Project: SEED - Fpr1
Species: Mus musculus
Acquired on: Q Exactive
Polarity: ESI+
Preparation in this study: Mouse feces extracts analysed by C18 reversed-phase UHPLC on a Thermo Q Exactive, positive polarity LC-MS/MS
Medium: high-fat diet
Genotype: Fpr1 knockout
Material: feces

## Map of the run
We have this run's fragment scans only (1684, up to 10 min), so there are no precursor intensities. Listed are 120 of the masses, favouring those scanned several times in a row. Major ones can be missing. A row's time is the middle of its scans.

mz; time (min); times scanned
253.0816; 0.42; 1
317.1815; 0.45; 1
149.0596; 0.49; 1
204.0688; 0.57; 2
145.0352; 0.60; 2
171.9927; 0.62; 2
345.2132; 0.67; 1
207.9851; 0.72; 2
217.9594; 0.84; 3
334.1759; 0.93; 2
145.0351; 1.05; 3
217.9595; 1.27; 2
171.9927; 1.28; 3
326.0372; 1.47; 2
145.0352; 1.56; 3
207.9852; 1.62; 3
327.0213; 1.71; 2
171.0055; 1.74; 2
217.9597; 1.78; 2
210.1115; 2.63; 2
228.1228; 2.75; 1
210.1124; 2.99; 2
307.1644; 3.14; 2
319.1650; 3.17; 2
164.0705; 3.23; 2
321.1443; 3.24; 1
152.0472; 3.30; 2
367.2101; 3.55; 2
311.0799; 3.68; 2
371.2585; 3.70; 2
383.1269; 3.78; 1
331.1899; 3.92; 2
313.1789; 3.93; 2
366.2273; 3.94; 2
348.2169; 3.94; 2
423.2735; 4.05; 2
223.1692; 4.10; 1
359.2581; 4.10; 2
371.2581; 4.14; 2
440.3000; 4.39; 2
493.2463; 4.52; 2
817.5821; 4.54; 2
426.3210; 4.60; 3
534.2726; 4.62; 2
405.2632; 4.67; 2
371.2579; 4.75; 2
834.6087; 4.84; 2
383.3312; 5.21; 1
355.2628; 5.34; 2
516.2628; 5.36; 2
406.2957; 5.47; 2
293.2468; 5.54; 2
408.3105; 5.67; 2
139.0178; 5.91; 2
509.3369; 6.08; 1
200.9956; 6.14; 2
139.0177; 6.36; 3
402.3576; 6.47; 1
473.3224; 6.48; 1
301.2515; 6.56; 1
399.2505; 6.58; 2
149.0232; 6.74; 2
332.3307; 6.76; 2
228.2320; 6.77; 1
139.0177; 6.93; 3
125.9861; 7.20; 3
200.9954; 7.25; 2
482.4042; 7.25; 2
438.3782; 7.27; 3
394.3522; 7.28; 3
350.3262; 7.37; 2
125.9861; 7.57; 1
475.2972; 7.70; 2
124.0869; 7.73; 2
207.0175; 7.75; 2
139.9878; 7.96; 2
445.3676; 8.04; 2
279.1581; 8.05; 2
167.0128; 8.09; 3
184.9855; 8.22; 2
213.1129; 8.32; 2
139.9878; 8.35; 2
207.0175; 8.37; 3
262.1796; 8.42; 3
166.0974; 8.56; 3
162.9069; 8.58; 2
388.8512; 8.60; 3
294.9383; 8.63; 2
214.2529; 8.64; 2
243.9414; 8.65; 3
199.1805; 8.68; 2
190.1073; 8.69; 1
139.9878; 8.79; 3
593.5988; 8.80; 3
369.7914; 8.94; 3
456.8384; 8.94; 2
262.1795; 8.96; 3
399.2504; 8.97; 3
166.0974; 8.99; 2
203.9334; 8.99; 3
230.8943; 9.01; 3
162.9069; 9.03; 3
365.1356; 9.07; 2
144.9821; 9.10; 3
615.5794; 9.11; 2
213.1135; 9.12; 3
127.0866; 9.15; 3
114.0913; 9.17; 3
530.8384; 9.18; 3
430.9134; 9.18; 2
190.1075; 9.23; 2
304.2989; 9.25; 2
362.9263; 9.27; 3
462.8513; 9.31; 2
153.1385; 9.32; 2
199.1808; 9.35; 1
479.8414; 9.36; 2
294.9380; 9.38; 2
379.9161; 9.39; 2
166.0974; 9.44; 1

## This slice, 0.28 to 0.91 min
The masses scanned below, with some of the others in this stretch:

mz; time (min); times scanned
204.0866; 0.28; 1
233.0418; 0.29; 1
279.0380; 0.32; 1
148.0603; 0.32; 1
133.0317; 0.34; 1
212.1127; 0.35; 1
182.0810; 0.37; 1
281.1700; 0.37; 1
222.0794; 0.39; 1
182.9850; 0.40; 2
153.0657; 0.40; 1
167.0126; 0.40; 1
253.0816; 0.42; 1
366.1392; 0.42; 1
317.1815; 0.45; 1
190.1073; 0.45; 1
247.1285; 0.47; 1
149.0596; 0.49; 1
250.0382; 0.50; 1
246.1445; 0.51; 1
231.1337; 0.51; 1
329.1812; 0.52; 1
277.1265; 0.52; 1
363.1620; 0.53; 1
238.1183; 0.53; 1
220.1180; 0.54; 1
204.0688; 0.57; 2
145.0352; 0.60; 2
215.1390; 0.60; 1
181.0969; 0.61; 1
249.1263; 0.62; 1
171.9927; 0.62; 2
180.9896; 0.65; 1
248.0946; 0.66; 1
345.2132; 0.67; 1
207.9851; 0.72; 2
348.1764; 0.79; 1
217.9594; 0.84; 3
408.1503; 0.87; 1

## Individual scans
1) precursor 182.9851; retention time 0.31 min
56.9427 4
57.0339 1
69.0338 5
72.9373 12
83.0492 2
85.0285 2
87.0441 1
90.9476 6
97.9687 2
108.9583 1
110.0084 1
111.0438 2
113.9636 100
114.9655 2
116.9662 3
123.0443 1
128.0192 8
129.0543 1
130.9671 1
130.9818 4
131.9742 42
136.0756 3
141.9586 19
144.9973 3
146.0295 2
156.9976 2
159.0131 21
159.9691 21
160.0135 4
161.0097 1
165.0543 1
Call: Likely inorganic or metal-containing ion.

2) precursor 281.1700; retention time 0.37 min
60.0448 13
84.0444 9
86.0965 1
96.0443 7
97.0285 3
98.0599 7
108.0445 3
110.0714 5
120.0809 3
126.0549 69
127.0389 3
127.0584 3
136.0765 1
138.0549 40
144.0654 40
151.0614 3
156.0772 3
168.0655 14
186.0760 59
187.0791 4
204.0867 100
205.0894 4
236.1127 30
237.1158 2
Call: Likely formula C11H21NO6 ([M+NH4]+, ion C11H25N2O6+). Class: Organooxygen compounds.
Ranked candidates for C11H21NO6 [M+NH4]+: CC(=O)NC1C(OC(C)C)OC(CO)C(O)C1O 0.41; CCCOC1OC(CO)C(O)C(O)C1NC(C)=O 0.26; something else 0.33
Peak formulas, by exact mass: 60.0448: C2H6NO+; 84.0444: C4H6NO+; 96.0443: C5H6NO+; 98.0599: C5H8NO+; 126.0549: C6H8NO2+; 138.0549: C7H8NO2+; 144.0654: C6H10NO3+; 168.0655: C8H10NO3+; 186.0760: C8H12NO4+; 204.0867: C8H14NO5+; 236.1127: C9H18NO6+ loss of C2H7N

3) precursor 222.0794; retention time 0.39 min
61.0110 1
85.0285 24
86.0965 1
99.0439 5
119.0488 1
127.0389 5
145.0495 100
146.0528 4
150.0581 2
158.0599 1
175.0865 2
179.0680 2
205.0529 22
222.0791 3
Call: Composition C8H16NO4S+; not identified further.
Peak formulas, by exact mass: 85.0285: C4H5O2+ loss of C4H11NO2S; 99.0439: C5H7O2+ loss of C3H9NO2S; 127.0389: C6H7O3+; 145.0495: C6H9O4+ loss of C2H7NS; 205.0529: C8H13O4S+ loss of NH3; 222.0791: precursor

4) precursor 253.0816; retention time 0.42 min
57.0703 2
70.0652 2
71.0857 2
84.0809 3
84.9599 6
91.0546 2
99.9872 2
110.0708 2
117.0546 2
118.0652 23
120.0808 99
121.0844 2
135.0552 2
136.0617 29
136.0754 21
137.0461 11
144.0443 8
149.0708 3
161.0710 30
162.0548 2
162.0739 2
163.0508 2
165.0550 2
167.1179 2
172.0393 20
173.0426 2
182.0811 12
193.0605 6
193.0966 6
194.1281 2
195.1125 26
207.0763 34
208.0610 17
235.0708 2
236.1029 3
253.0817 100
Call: Likely formula C11H12N2O5 ([M+H]+, ion C11H13N2O5+). Class: Carboxylic acids and derivatives.
Ranked candidates for C11H12N2O5 [M+H]+: NC(=O)C(=O)NC(Cc1ccc(O)cc1)C(=O)O (in silico) 0.11; something else 0.89
Peak formulas, by exact mass: 118.0652: C8H8N+ loss of C3H5NO5; 120.0808: C8H10N+ loss of C3H3NO5; 136.0754: C8H10NO+ loss of C3H3NO4; 144.0443: C9H6NO+ loss of C2H7NO4; 161.0710: C9H9N2O+ loss of C2H4O4; 172.0393: C10H6NO2+; 182.0811: C9H12NO3+ loss of C2HNO2; 193.0605: C9H9N2O3+ loss of C2H4O2; 207.0763: C10H11N2O3+ loss of CH2O2; 208.0610: C10H10NO4+ loss of CH3NO; 253.0817: precursor

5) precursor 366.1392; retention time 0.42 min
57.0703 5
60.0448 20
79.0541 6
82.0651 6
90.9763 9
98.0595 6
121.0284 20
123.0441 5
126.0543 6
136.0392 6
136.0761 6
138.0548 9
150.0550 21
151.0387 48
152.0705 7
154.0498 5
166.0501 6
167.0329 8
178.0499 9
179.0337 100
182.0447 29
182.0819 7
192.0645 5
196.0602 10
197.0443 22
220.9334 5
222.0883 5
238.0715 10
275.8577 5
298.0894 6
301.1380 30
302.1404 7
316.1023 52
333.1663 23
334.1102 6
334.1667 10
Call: Likely formula C14H23NO10 ([M+H]+, ion C14H24NO10+). Class: Organooxygen compounds.
Ranked candidates for C14H23NO10 [M+H]+: N-acetyl-9-O-acetyl-2-O-methyl-alpha-neuraminic acid, COC1(C(=O)O)CC(O)C(NC(C)=O)C(C(O)C(O)COC(C)=O)O1 0.35; COC(COC(C)=O)C(O)C1OC(O)(C(=O)O)CC(O)C1NC(C)=O 0.07; COC1(C(=O)O)CC(OC(C)=O)C(NC(C)=O)C(C(O)C(O)CO)O1 0.05; COC(CO)C(O)C1OC(O)(C(=O)O)CC(OC(C)=O)C1NC(C)=O 0.03; something else 0.50
Peak formulas, by exact mass: 57.0703: C4H9+; 60.0448: C2H6NO+; 79.0541: C6H7+; 82.0651: C5H8N+; 98.0595: C5H8NO+; 121.0284: C7H5O2+; 123.0441: C7H7O2+; 126.0543: C6H8NO2+; 136.0392: C7H6NO2+; 136.0761: C8H10NO+; 138.0548: C7H8NO2+; 150.0550: C8H8NO2+; 151.0387: C8H7O3+; 152.0705: C8H10NO2+; 154.0498: C7H8NO3+; 166.0501: C8H8NO3+; 167.0329: C8H7O4+; 178.0499: C9H8NO3+; 179.0337: C9H7O4+; 182.0447: C8H8NO4+; 182.0819: C9H12NO3+ loss of C5H12O7; 192.0645: C10H10NO3+; 196.0602: C9H10NO4+; 197.0443: C9H9O5+; 238.0715: C11H12NO5+; 316.1023: C13H18NO8+

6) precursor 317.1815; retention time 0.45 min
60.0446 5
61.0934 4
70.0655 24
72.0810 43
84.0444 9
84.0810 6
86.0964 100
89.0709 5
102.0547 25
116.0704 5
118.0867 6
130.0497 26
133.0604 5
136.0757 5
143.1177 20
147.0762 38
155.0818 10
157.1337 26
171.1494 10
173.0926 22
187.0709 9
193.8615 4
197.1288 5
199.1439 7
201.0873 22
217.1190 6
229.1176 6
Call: Likely formula C13H24N4O5 ([M+H]+, ion C13H25N4O5+).
Peak formulas, by exact mass: 60.0446: C2H6NO+; 70.0655: C4H8N+; 72.0810: C4H10N+; 84.0444: C4H6NO+; 84.0810: C5H10N+; 86.0964: C5H12N+; 89.0709: C3H9N2O+; 102.0547: C4H8NO2+; 116.0704: C5H10NO2+; 118.0867: C5H12NO2+ loss of C8H13N3O3; 130.0497: C5H8NO3+ loss of C8H17N3O2; 133.0604: C4H9N2O3+ loss of C9H16N2O2; 136.0757: C8H10NO+ loss of C5H15N3O4; 143.1177: C7H15N2O+ loss of C6H10N2O4; 147.0762: C5H11N2O3+ loss of C8H14N2O2; 155.0818: C7H11N2O2+ loss of C6H14N2O3; 157.1337: C8H17N2O+ loss of C5H8N2O4; 171.1494: C9H19N2O+ loss of C4H6N2O4; 173.0926: C7H13N2O3+ loss of C6H12N2O2; 187.0709: C7H11N2O4+ loss of C6H14N2O; 197.1288: C10H17N2O2+ loss of C3H8N2O3; 199.1439: C10H19N2O2+ loss of C3H6N2O3; 201.0873: C8H13N2O4+ loss of C5H12N2O; 217.1190: C9H17N2O4+ loss of C4H8N2O; 229.1176: C10H17N2O4+ loss of C3H8N2O

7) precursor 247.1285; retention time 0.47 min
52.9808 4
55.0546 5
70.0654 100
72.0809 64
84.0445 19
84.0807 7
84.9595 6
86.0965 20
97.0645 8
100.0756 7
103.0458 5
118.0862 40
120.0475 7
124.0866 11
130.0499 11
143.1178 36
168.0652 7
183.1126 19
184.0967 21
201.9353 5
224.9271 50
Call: Likely formula C10H18N2O5 ([M+H]+, ion C10H19N2O5+). Class: Carboxylic acids and derivatives.
Ranked candidates for C10H18N2O5 [M+H]+: gamma-glutamylvaline, CC(C)C(NC(=O)CCC(N)C(=O)O)C(=O)O 0.47; H-glu-val-oh, CC(C)C(NC(=O)C(N)CCC(=O)O)C(=O)O 0.06; 2-amino-5-[[(1S)-1-carboxybutyl]amino]-5-oxopentanoic acid, CCCC(NC(=O)CCC(N)C(=O)O)C(=O)O 0.05; something else 0.42
Peak formulas, by exact mass: 55.0546: C4H7+ loss of C6H12N2O5; 70.0654: C4H8N+ loss of C6H11NO5; 72.0809: C4H10N+ loss of C6H9NO5; 84.0445: C4H6NO+ loss of C6H13NO4; 84.0807: C5H10N+ loss of C5H9NO5; 86.0965: C5H12N+ loss of C5H7NO5; 97.0645: C6H9O+ loss of C4H10N2O4; 100.0756: C5H10NO+ loss of C5H9NO4; 118.0862: C5H12NO2+ loss of C5H7NO3; 130.0499: C5H8NO3+ loss of C5H11NO2; 143.1178: C7H15N2O+ loss of C3H4O4; 168.0652: C8H10NO3+; 183.1126: C9H15N2O2+ loss of CH2O2 + H2O; 184.0967: C9H14NO3+ loss of CH5NO2

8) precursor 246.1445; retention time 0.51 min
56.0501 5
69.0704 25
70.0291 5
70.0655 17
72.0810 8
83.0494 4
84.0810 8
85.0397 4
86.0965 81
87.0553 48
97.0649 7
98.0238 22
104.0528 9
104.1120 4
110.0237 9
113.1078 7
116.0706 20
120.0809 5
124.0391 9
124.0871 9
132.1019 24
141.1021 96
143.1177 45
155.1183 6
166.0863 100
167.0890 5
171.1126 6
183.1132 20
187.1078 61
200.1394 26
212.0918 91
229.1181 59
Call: Likely formula C10H19N3O4 ([M+H]+, ion C10H20N3O4+). Class: Carboxylic acids and derivatives.
Ranked candidates for C10H19N3O4 [M+H]+: Asparaginyl-Isoleucine, CCC(C)C(NC(=O)C(N)CC(N)=O)C(=O)O 0.18; Asn-Leu, CC(C)CC(NC(=O)C(N)CC(N)=O)C(=O)O 0.04; something else 0.78
Peak formulas, by exact mass: 56.0501: C3H6N+ loss of C7H14N2O4; 69.0704: C5H9+ loss of C5H11N3O4; 70.0291: C3H4NO+ loss of C7H16N2O3; 70.0655: C4H8N+ loss of C6H12N2O4; 72.0810: C4H10N+ loss of C6H10N2O4; 83.0494: C5H7O+ loss of C5H13N3O3; 84.0810: C5H10N+ loss of C5H10N2O4; 85.0397: C3H5N2O+ loss of C7H15NO3; 86.0965: C5H12N+ loss of C5H8N2O4; 87.0553: C3H7N2O+ loss of C7H13NO3; 97.0649: C6H9O+ loss of C4H11N3O3; 98.0238: C4H4NO2+ loss of C6H16N2O2; 110.0237: C5H4NO2+; 113.1078: C6H13N2+ loss of C4H7NO4; 116.0706: C5H10NO2+ loss of C5H10N2O2; 120.0809: C8H10N+; 124.0391: C6H6NO2+; 124.0871: C6H10N3+ loss of C4H10O4; 132.1019: C6H14NO2+ loss of C4H6N2O2; 141.1021: C7H13N2O+ loss of C3H7NO3; 143.1177: C7H15N2O+ loss of C3H5NO3; 155.1183: C8H15N2O+ loss of C2H5NO3; 166.0863: C9H12NO2+; 171.1126: C8H15N2O2+ loss of C2H5NO2; 183.1132: C9H15N2O2+ loss of CH5NO2; 187.1078: C8H15N2O3+ loss of C2H5NO; 200.1394: C9H18N3O2+ loss of CH2O2; 229.1181: C10H17N2O4+ loss of NH3

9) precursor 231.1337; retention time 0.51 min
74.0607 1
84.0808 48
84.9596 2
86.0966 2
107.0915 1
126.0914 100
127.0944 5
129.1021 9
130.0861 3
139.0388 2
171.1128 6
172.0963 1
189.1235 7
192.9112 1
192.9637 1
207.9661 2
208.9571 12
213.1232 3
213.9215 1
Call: Likely N,N'-Diacetyl-lysine, CC(=O)NCCCCC(NC(C)=O)C(=O)O (C10H18N2O4, [M+H]+). Class: Carboxylic acids and derivatives.
Ranked candidates for C10H18N2O4 [M+H]+: N,N'-Diacetyl-lysine, CC(=O)NCCCCC(NC(C)=O)C(=O)O 0.76; something else 0.24
Peak formulas, by exact mass: 84.0808: C5H10N+ loss of C5H9NO4; 126.0914: C7H12NO+ loss of C3H7NO3; 129.1021: C6H13N2O+ loss of C4H6O3; 171.1128: C8H15N2O2+ loss of C2H4O2; 189.1235: C8H17N2O3+ loss of C2H2O

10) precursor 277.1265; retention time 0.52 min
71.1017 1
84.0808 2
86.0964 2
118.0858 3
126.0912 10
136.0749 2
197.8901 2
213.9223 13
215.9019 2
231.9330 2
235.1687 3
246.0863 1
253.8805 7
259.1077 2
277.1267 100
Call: Composition C11H18N4NaO3+; not identified further. This ion alone may not settle the call.

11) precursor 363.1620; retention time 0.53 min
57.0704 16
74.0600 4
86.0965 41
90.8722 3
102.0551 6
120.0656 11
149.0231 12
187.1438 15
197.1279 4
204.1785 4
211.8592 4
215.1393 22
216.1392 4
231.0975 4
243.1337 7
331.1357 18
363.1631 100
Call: Mass differences fit CH4O to 331.1357. By mass alone: 120.0656 C4H10NO3+, 102.0551 C4H8NO2+, 86.0965 C5H12N+, 74.0600 C3H8NO+, 57.0704 C4H9+. Possible markers: 86.0965 (leucine or isoleucine immonium). Formula: undetermined. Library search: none.

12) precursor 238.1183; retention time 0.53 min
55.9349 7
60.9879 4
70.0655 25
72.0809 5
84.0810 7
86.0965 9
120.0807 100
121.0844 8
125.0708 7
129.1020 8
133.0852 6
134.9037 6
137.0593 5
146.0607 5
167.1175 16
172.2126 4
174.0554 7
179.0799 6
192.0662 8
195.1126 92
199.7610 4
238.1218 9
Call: Ion formula probably C11H16N3O3+. A better scan would help confirm this.
Peak formulas, by exact mass: 70.0655: C4H8N+ loss of C7H8N2O3; 72.0809: C4H10N+ loss of C7H6N2O3; 84.0810: C5H10N+ loss of C6H6N2O3; 86.0965: C5H12N+ loss of C6H4N2O3; 120.0807: C8H10N+ loss of C3H6N2O3; 125.0708: C6H9N2O+ loss of C5H7NO2; 129.1020: C6H13N2O+ loss of C5H3NO2; 137.0593: C8H9O2+ loss of C3H7N3O; 146.0607: C9H8NO+ loss of C2H8N2O2; 167.1175: C9H15N2O+ loss of C2HNO2; 174.0554: C10H8NO2+; 192.0662: C10H10NO3+ loss of CH6N2; 195.1126: C10H15N2O2+ loss of HNCO

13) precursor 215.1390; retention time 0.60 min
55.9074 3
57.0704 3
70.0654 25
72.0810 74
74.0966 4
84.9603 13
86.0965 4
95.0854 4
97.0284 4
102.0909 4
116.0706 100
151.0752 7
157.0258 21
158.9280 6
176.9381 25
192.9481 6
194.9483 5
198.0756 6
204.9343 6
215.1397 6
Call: Likely formula C10H18N2O3 ([M+H]+, ion C10H19N2O3+). Class: Carboxylic acids and derivatives.
Ranked candidates for C10H18N2O3 [M+H]+: Valylproline, CC(C)C(N)C(=O)N1CCCC1C(=O)O 0.13; 1-[(2S)-2-aminopentanoyl]pyrrolidine-2-carboxylic acid, CCCC(N)C(=O)N1CCCC1C(=O)O (in silico) 0.05; something else 0.82
Peak formulas, by exact mass: 70.0654: C4H8N+ loss of C6H11NO3; 72.0810: C4H10N+ loss of C6H9NO3; 74.0966: C4H12N+ loss of C6H7NO3; 86.0965: C5H12N+ loss of C5H7NO3; 102.0909: C5H12NO+ loss of C5H7NO2; 116.0706: C5H10NO2+ loss of C5H9NO; 151.0752: C9H11O2+; 215.1397: precursor

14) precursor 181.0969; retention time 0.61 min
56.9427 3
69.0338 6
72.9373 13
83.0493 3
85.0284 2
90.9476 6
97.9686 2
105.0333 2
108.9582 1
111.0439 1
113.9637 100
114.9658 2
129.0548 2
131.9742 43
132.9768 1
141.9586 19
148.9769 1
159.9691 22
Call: Composition C9H13N2O2+; not identified further. A better scan would help confirm this. Much of the strong signal is not assigned to this ion.

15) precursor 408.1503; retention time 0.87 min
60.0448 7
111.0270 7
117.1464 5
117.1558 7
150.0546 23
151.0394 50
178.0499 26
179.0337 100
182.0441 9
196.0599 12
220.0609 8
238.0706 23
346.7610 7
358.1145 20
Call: Likely formula C16H25NO11 ([M+H]+, ion C16H26NO11+). Class: Organooxygen compounds.
Ranked candidates for C16H25NO11 [M+H]+: COC1(C(=O)O)CC(O)C(NC(C)=O)C(C(OC(C)=O)C(O)COC(C)=O)O1 (in silico) 0.08; COC1(C(=O)O)CC(OC(C)=O)C(NC(C)=O)C(C(O)C(O)COC(C)=O)O1 0.04; something else 0.88
Peak formulas, by exact mass: 60.0448: C2H6NO+; 150.0546: C8H8NO2+; 151.0394: C8H7O3+; 178.0499: C9H8NO3+; 179.0337: C9H7O4+; 182.0441: C8H8NO4+; 196.0599: C9H10NO4+; 220.0609: C11H10NO4+; 358.1145: C15H20NO9+

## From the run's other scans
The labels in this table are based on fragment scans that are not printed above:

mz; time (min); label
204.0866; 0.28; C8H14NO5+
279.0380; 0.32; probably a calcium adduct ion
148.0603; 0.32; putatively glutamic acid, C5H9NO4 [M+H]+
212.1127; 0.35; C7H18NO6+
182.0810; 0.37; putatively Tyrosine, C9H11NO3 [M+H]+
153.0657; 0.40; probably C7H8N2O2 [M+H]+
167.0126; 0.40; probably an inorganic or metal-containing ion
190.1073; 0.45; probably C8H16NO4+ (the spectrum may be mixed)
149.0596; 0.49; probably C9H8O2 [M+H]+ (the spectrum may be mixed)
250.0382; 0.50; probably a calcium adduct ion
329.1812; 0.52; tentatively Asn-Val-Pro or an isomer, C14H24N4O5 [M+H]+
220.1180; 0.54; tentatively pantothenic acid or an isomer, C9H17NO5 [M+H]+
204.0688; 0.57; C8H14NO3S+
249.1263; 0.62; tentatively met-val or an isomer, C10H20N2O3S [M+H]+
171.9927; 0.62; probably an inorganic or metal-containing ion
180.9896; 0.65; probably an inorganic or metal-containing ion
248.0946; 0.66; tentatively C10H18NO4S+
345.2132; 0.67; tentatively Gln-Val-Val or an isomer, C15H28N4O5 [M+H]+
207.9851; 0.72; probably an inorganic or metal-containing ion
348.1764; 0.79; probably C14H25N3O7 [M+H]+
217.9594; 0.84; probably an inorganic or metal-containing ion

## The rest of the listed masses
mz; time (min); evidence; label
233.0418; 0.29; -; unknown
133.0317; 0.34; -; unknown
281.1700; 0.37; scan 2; probably C11H21NO6 [M+NH4]+
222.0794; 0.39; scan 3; C8H16NO4S+
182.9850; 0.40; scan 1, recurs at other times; probably an inorganic or metal-containing ion (perhaps background, or a peak's tail)
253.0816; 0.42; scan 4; probably C11H12N2O5 [M+H]+
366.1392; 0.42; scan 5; probably C14H23NO10 [M+H]+
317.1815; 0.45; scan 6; probably C13H24N4O5 [M+H]+
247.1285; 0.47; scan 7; probably C10H18N2O5 [M+H]+
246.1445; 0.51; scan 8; probably C10H19N3O4 [M+H]+
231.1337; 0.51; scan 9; likely N,N'-Diacetyl-lysine, C10H18N2O4 [M+H]+
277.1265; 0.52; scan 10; probably C11H18N4NaO3+
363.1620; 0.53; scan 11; unknown
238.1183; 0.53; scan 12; tentatively C11H16N3O3+
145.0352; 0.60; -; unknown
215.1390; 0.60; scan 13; probably C10H18N2O3 [M+H]+
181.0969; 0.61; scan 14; probably C9H13N2O2+ (the spectrum may be mixed)
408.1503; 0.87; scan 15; probably C16H25NO11 [M+H]+